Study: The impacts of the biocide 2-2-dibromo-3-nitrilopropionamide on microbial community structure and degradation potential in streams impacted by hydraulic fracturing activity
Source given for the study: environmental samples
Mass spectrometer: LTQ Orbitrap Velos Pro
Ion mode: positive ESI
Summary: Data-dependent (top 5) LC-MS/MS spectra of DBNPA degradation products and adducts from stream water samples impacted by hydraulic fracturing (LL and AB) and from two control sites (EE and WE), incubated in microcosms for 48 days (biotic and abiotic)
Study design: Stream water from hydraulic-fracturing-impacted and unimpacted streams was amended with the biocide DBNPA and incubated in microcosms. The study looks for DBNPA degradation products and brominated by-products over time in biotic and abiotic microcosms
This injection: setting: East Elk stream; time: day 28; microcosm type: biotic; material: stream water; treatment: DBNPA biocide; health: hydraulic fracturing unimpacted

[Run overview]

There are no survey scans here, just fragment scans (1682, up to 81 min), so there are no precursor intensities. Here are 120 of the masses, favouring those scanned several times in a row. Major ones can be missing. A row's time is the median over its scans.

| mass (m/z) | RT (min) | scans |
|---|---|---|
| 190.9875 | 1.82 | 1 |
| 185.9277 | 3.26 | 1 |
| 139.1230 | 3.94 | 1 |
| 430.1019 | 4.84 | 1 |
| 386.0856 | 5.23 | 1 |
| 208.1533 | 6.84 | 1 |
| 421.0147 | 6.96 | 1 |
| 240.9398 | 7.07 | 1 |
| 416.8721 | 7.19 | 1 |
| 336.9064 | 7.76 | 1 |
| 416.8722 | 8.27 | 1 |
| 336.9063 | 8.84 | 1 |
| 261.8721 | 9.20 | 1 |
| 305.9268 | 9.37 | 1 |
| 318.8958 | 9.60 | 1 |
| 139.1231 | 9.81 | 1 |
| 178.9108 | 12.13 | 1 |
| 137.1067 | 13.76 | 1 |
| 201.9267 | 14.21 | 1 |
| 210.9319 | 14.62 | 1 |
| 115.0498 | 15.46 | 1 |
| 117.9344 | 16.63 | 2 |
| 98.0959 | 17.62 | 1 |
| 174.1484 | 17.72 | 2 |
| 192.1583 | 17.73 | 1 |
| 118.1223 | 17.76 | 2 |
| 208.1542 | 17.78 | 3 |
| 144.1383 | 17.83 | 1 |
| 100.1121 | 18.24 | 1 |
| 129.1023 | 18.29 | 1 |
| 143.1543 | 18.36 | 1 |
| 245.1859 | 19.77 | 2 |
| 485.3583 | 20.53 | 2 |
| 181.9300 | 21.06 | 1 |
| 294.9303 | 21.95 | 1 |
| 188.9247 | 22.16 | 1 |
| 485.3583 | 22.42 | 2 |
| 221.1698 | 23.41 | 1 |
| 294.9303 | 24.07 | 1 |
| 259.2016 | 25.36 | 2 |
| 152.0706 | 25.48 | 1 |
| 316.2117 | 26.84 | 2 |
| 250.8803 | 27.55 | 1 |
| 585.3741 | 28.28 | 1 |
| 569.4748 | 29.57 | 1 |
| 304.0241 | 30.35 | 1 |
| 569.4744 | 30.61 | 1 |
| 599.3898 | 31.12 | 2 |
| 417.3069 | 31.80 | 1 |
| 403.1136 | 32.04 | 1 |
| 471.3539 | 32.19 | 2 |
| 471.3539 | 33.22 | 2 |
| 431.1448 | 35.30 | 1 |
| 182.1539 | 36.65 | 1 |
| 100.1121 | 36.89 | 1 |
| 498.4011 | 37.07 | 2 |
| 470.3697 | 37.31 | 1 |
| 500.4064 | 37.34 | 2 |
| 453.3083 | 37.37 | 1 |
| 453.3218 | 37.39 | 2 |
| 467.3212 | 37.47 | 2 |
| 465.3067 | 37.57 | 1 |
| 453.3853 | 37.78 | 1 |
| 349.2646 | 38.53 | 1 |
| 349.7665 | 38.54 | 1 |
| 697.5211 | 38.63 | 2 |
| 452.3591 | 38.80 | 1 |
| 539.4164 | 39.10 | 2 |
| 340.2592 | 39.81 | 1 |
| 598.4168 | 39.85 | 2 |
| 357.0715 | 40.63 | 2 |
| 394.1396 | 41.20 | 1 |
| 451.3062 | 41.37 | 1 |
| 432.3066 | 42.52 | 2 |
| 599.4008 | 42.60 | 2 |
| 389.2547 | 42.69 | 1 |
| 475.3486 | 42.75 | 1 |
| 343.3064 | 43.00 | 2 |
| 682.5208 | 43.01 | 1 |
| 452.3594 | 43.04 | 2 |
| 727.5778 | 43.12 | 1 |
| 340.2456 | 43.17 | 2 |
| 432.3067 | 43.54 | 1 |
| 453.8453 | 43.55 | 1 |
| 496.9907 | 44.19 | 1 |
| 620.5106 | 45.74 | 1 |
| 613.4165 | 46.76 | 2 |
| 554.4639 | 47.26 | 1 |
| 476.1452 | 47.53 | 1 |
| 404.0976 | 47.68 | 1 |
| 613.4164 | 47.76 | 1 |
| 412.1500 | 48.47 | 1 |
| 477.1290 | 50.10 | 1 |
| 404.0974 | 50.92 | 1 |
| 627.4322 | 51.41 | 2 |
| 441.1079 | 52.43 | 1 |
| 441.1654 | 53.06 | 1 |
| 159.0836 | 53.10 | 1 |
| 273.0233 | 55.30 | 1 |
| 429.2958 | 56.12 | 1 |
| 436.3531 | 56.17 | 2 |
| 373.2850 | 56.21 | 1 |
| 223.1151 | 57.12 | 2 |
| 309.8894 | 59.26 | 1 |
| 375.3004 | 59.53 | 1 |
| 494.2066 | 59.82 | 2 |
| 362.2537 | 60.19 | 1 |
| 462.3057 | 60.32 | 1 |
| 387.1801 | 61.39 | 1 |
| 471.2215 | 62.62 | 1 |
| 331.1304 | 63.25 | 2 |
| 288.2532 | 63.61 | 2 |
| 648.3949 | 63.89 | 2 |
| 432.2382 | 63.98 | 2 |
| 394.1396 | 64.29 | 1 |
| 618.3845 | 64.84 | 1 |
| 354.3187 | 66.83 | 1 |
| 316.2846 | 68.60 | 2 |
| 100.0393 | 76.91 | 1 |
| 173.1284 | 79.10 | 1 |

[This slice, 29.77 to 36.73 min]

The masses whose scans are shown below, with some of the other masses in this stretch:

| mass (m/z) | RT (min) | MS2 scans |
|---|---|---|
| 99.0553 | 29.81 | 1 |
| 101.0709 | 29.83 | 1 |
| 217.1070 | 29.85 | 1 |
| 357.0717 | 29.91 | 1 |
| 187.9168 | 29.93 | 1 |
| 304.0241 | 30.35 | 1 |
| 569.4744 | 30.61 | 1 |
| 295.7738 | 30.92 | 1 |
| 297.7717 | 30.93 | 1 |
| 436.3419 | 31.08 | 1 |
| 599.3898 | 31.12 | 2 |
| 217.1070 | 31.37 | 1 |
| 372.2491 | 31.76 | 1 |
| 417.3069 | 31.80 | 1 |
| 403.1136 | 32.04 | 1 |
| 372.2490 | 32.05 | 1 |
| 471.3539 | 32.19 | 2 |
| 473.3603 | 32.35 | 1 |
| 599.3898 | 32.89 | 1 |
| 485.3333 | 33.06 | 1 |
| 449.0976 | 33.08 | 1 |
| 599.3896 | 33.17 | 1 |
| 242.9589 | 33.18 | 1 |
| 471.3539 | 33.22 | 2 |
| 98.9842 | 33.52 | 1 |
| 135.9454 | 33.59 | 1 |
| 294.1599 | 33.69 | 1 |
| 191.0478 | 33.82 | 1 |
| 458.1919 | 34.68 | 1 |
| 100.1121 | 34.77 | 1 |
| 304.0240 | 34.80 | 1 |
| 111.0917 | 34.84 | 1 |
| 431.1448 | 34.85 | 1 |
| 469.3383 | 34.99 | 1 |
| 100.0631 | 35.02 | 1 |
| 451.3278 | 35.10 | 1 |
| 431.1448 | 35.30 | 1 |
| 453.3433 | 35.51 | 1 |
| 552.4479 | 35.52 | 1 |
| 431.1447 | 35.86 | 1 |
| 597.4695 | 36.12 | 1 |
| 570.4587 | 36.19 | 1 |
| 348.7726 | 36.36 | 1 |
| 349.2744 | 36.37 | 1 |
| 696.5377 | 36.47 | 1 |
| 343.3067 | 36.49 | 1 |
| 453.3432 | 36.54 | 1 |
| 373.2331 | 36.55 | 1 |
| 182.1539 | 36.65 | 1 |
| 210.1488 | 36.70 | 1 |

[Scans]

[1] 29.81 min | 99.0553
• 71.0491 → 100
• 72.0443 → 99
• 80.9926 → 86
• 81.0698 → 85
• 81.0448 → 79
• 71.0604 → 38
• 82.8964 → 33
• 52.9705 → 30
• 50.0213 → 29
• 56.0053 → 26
Ion C4H7N2O+, likely [M+H]+ of C4H6N2O; structure open.

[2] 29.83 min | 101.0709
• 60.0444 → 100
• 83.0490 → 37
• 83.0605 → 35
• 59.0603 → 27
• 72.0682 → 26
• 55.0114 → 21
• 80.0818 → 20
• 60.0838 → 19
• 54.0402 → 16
Best ion formula, uncertain: C4H9N2O+. Estimated probability 0.87.
Peak formulas, by exact mass: 83.0605 C4H7N2+ (H2O lost); 60.0444 C2H6NO+ (C2H3N lost); 59.0603 C2H7N2+ (C2H2O lost)

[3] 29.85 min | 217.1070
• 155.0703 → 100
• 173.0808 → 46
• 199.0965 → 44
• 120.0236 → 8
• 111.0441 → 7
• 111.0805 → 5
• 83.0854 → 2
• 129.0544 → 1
Best ion formula, uncertain: C10H17O5+. The call may need more than this one scan. Estimated probability 0.80.
Peak formulas, by exact mass: 199.0965 C10H15O4+ (H2O lost); 173.0808 C8H13O4+ (C2H4O lost); 155.0703 C8H11O3+ (C2H6O2 lost); 111.0805 C7H11O+ (C3H6O4 lost); 111.0441 C6H7O2+ (C4H10O3 lost)
Possible structures (probability): bis(2-hydroxyethyl) hexanedioate, O=C(CCCCC(=O)OCCO)OCCO as [M+H-H2O]+, p=0.10; Lactone G (AA-DEG), O=C1CCCCC(=O)OCCOCCO1 as [M+H]+, p=0.10; 6-[2-(2-hydroxyethoxy)ethoxy]-6-oxohexanoic acid, O=C(O)CCCCC(=O)OCCOCCO as [M+H-H2O]+, p=0.07; none of these, p=0.73

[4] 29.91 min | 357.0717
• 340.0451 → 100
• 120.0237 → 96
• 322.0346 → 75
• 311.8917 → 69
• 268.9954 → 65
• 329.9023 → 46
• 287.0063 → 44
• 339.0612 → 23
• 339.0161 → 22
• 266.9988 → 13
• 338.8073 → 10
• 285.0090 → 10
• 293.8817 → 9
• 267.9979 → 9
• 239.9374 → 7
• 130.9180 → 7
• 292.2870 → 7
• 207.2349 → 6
Losses from the precursor: NH3 to 340.0451, H2O to 339.0612, H2O + NH3 to 322.0346. Tentative formulas, best first: C9H17N4O9S+ 0.09. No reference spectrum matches.

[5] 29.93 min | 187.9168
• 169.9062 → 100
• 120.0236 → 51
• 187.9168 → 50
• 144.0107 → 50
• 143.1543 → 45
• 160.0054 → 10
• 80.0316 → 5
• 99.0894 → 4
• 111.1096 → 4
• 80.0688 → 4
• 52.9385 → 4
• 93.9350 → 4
Losses from the precursor: H2O to 169.9062. No formula scored well. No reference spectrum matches.

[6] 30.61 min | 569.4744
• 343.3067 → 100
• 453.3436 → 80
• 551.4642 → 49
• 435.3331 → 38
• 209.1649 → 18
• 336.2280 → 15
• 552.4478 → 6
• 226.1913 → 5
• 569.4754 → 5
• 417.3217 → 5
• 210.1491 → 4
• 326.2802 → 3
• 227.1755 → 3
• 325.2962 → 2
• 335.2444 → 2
Ion C30H61N6O4+, likely [M+H]+ of C30H60N6O4; structure open. Estimated probability 0.88. Likely class: Carboxylic acids and derivatives.
Peak formulas, by exact mass: 569.4754 C30H61N6O4+ precursor; 552.4478 C30H58N5O4+ (NH3 lost); 551.4642 C30H59N6O3+ (H2O lost); 453.3436 C24H45N4O4+ (C6H16N2 lost); 435.3331 C26H45NO4+•; 343.3067 C18H39N4O2+; 336.2280 C20H32O4+•; 226.1913 C12H24N3O+; 210.1491 C12H20NO2+; 209.1649 C12H21N2O+
Possible structures for C30H60N6O4 [M+H]+ (probability): NCCCCCCNC(=O)CCCCC(=O)NCCCCCCNC(=O)CCCCC(=O)NCCCCCCN (in silico), p=0.14; none of these, p=0.86

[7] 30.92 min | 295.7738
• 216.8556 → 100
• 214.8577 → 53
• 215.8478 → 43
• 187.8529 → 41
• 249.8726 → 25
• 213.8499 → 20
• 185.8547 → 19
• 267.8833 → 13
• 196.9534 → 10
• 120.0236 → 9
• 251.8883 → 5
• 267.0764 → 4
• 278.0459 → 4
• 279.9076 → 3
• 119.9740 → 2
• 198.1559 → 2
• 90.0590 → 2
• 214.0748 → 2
Likely inorganic or metal-containing ion. Estimated probability 0.80.

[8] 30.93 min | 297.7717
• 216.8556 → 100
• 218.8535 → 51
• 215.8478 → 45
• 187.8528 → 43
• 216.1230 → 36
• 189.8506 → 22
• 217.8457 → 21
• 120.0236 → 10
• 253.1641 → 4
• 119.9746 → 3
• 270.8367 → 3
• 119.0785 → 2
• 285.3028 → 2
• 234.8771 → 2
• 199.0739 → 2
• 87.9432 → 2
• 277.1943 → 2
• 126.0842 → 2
Likely inorganic or metal-containing ion. Estimated probability 0.80.

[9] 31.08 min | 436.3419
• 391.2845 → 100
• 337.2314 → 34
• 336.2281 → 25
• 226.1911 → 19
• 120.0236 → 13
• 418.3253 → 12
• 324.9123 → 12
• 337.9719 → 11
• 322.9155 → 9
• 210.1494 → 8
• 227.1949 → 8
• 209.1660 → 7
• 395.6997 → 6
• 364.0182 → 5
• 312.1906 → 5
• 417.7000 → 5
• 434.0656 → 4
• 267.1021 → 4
Best ion formula, uncertain: C26H46NO4+. Estimated probability 0.69.
Peak formulas, by exact mass: 391.2845 C24H39O4+ (C2H7N lost); 336.2281 C20H32O4+•; 210.1494 C12H20NO2+

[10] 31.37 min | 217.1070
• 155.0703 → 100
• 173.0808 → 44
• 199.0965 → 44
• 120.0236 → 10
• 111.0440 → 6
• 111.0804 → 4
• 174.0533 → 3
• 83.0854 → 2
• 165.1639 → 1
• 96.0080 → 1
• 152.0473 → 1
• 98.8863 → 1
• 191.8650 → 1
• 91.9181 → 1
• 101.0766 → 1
Best ion formula, uncertain: C10H17O5+. The call may need more than this one scan. Estimated probability 0.79.
Peak formulas, by exact mass: 199.0965 C10H15O4+ (H2O lost); 173.0808 C8H13O4+ (C2H4O lost); 155.0703 C8H11O3+ (C2H6O2 lost); 111.0804 C7H11O+ (C3H6O4 lost); 111.0440 C6H7O2+ (C4H10O3 lost)
Possible structures (probability): bis(2-hydroxyethyl) hexanedioate, O=C(CCCCC(=O)OCCO)OCCO as [M+H-H2O]+, p=0.10; Lactone G (AA-DEG), O=C1CCCCC(=O)OCCOCCO1 as [M+H]+, p=0.10; 6-[2-(2-hydroxyethoxy)ethoxy]-6-oxohexanoic acid, O=C(O)CCCCC(=O)OCCOCCO as [M+H-H2O]+, p=0.07; none of these, p=0.73

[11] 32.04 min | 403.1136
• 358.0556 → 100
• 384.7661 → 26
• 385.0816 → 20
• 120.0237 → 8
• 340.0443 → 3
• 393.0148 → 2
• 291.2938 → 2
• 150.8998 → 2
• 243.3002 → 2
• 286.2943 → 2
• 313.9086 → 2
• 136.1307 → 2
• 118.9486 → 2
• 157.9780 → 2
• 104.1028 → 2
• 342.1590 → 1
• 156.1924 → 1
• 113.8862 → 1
Losses from the precursor: C2H7N to 358.0556. Tentative formulas, best first: C20H23N2O3S2+ 0.20. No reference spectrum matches.

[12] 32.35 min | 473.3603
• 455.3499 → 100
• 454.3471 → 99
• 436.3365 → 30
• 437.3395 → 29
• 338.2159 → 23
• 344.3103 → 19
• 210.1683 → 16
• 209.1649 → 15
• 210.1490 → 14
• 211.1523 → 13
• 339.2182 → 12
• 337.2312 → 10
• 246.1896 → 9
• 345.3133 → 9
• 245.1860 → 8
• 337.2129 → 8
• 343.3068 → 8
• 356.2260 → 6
Losses from the precursor: H2O to 455.3499, 2 H2O to 437.3395. No formula scored well. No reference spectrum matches.

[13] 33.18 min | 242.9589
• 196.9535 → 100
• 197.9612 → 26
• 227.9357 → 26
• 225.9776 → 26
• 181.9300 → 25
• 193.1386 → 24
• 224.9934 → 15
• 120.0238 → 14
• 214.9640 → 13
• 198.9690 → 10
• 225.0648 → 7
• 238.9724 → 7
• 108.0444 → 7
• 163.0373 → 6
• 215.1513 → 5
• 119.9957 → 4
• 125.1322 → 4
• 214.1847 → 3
Reads as iron adduct ion (FeC7H7O6+). Estimated probability 0.52.

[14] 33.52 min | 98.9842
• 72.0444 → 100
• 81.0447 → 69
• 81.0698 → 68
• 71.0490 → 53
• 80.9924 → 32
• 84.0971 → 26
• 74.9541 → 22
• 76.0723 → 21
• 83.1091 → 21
No formula scored well. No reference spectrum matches.

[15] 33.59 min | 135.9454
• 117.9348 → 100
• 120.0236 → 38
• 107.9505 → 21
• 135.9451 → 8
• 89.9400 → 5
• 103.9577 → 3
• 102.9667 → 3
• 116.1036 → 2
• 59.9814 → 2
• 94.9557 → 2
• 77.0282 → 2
Likely inorganic or metal-containing ion. Estimated probability 0.80.

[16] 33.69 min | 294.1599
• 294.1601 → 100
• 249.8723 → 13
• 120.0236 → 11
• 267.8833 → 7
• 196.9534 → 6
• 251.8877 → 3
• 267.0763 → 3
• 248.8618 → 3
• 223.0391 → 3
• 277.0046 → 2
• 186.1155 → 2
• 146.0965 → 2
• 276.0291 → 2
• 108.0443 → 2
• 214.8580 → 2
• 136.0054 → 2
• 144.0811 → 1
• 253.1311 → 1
No formula scored well. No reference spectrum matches.

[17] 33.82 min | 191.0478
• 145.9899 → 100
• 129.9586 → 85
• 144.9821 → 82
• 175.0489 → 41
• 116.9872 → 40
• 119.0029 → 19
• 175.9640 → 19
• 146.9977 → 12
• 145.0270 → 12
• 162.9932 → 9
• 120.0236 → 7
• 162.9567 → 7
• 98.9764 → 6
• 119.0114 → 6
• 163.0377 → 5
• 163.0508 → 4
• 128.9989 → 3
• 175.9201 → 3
Likely metal adduct ion. Estimated probability 0.59.

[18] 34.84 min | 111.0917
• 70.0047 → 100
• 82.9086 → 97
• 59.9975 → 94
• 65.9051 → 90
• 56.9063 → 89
Best ion formula, uncertain: C6H11N2+. Some main peaks are unassigned, so the spectrum may be mixed.

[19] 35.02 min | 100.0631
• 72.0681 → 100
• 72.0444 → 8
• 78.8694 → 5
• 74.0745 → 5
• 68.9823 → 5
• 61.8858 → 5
Losses from the precursor: CO to 72.0681. No formula scored well. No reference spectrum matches.

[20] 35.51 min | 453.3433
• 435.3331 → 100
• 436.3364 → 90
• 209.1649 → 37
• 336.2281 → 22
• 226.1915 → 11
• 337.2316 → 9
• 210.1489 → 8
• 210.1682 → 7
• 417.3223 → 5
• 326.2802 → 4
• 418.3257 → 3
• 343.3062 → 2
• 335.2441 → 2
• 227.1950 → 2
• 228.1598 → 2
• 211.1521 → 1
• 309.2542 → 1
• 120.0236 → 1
Composition C24H45N4O4+; not identified further. Estimated probability 1.00. Likely class: Lactams.
Peak formulas, by exact mass: 435.3331 C24H43N4O3+ (H2O lost); 417.3223 C24H41N4O2+ (2 H2O lost); 336.2281 C18H30N3O3+ (C6H15NO lost); 226.1915 C12H24N3O+; 210.1489 C12H20NO2+; 209.1649 C12H21N2O+

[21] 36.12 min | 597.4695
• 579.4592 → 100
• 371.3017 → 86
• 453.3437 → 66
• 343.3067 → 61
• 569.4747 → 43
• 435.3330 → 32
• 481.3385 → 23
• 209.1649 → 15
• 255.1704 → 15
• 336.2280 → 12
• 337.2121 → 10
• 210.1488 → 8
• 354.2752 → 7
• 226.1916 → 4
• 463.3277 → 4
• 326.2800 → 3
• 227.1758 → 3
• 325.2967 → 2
Losses from the precursor: H2O to 579.4592, CO to 569.4747. No formula scored well. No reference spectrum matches.

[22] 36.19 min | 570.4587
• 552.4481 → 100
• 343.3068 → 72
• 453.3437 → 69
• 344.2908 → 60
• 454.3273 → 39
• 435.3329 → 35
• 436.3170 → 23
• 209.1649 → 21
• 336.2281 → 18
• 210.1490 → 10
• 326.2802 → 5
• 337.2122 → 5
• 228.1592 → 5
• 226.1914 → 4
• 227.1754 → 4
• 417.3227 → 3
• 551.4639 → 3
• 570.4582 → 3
Losses from the precursor: H2O to 552.4481. No formula scored well. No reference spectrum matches.

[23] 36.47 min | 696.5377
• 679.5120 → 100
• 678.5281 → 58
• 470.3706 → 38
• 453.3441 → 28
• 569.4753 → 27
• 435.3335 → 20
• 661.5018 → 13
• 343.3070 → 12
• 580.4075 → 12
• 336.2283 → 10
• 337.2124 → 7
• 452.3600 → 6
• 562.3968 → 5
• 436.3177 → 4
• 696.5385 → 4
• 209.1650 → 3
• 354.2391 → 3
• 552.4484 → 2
Ion C36H70N7O6+, likely [M+H]+ of C36H69N7O6; structure open. Estimated probability 0.86.
Peak formulas, by exact mass: 696.5385 C36H70N7O6+ precursor; 679.5120 C36H67N6O6+ (NH3 lost); 678.5281 C36H68N7O5+ (H2O lost); 661.5018 C36H65N6O5+ (H2O + NH3 lost); 580.4075 C30H54N5O6+ (C6H16N2 lost); 470.3706 C24H48N5O4+; 453.3441 C24H45N4O4+; 452.3600 C24H46N5O3+; 435.3335 C24H43N4O3+; 343.3070 C18H39N4O2+; 336.2283 C18H30N3O3+

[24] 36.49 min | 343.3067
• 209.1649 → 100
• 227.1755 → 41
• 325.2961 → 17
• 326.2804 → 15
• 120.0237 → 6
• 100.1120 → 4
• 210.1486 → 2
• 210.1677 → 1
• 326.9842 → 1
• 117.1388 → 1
Composition C18H39N4O2+; not identified further. Some main peaks are unassigned, so the spectrum may be mixed.

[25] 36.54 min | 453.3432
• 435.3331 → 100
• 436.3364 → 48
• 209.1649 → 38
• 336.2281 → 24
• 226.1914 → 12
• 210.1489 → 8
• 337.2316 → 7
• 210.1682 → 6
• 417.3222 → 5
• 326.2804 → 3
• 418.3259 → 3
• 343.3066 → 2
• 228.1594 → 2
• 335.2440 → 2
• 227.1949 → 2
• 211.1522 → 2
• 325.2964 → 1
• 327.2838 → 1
Composition C24H45N4O4+; not identified further. Estimated probability 1.00. Likely class: Lactams.
Peak formulas, by exact mass: 435.3331 C24H43N4O3+ (H2O lost); 417.3222 C24H41N4O2+ (2 H2O lost); 336.2281 C18H30N3O3+ (C6H15NO lost); 226.1914 C12H24N3O+; 210.1489 C12H20NO2+; 209.1649 C12H21N2O+

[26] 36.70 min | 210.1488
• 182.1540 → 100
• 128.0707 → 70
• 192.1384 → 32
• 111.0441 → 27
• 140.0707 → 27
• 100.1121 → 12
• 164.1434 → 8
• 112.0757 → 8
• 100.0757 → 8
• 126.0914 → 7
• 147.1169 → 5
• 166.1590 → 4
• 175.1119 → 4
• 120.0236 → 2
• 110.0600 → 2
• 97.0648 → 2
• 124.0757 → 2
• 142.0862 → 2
Composition C12H20NO2+; not identified further. Estimated probability 0.99.
Peak formulas, by exact mass: 192.1384 C12H18NO+ (H2O lost); 182.1540 C11H20NO+ (CO lost); 164.1434 C11H18N+ (CH2O2 lost); 147.1169 C11H15+ (CH5NO2 lost); 140.0707 C7H10NO2+ (C5H10 lost); 128.0707 C6H10NO2+ (C6H10 lost); 126.0914 C7H12NO+ (C5H8O lost); 112.0757 C6H10NO+ (C6H10O lost); 111.0441 C6H7O2+ (C6H13N lost); 100.1121 C6H14N+ (C6H6O2 lost); 100.0757 C5H10NO+ (C7H10O lost)

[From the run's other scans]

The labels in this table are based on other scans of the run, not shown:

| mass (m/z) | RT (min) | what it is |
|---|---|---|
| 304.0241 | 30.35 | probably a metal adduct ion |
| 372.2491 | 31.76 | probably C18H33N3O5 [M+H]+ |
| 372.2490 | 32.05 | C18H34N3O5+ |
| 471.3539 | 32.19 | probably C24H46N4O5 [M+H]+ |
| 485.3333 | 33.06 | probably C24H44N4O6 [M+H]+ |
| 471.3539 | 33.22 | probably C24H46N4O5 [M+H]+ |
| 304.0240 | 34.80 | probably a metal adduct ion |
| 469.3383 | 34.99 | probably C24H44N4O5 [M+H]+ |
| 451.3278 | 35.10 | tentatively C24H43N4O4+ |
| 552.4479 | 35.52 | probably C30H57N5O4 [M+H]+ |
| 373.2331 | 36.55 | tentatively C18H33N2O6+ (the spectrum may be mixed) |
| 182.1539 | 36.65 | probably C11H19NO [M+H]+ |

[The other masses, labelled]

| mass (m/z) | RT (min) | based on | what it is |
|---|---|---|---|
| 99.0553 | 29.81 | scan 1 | probably C4H6N2O [M+H]+ |
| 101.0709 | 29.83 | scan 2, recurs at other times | tentatively C4H9N2O+ (perhaps background, or a peak's tail) |
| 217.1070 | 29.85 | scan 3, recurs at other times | tentatively C10H17O5+ (perhaps background, or a peak's tail) |
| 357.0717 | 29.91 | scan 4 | unlabelled |
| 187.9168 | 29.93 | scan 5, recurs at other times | unlabelled (perhaps background, or a peak's tail) |
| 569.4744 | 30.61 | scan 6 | probably C30H60N6O4 [M+H]+ |
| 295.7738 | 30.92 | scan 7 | probably an inorganic or metal-containing ion |
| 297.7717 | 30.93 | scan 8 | probably an inorganic or metal-containing ion |
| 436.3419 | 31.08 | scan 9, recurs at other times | tentatively C26H46NO4+ (perhaps background, or a peak's tail) |
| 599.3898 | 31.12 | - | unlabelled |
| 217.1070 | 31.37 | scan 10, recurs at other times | tentatively C10H17O5+ (perhaps background, or a peak's tail) |
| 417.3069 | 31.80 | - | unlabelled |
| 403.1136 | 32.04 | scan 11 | unlabelled |
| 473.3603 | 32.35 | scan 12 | unlabelled |
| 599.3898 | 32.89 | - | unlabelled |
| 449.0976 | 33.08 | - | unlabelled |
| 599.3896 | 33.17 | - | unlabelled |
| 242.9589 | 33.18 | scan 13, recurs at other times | probably an iron adduct ion (perhaps background, or a peak's tail) |
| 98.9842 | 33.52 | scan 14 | unlabelled |
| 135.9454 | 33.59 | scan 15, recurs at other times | probably an inorganic or metal-containing ion (perhaps background, or a peak's tail) |
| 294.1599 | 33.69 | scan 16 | unlabelled |
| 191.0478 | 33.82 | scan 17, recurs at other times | probably a metal adduct ion (perhaps background, or a peak's tail) |
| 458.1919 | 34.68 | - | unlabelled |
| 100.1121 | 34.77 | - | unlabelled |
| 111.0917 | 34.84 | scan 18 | tentatively C6H11N2+ (the spectrum may be mixed) |
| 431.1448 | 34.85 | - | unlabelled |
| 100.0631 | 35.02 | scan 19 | unlabelled |
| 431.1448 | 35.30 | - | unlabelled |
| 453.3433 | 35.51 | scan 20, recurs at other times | C24H45N4O4+ (perhaps background, or a peak's tail) |
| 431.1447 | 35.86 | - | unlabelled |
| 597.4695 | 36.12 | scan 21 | unlabelled |
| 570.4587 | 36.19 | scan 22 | unlabelled |
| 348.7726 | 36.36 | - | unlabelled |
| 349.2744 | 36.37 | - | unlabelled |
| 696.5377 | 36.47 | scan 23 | probably C36H69N7O6 [M+H]+ |
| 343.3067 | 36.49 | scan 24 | probably C18H39N4O2+ (the spectrum may be mixed) |
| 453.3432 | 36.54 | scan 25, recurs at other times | C24H45N4O4+ (perhaps background, or a peak's tail) |
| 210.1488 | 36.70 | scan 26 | C12H20NO2+ |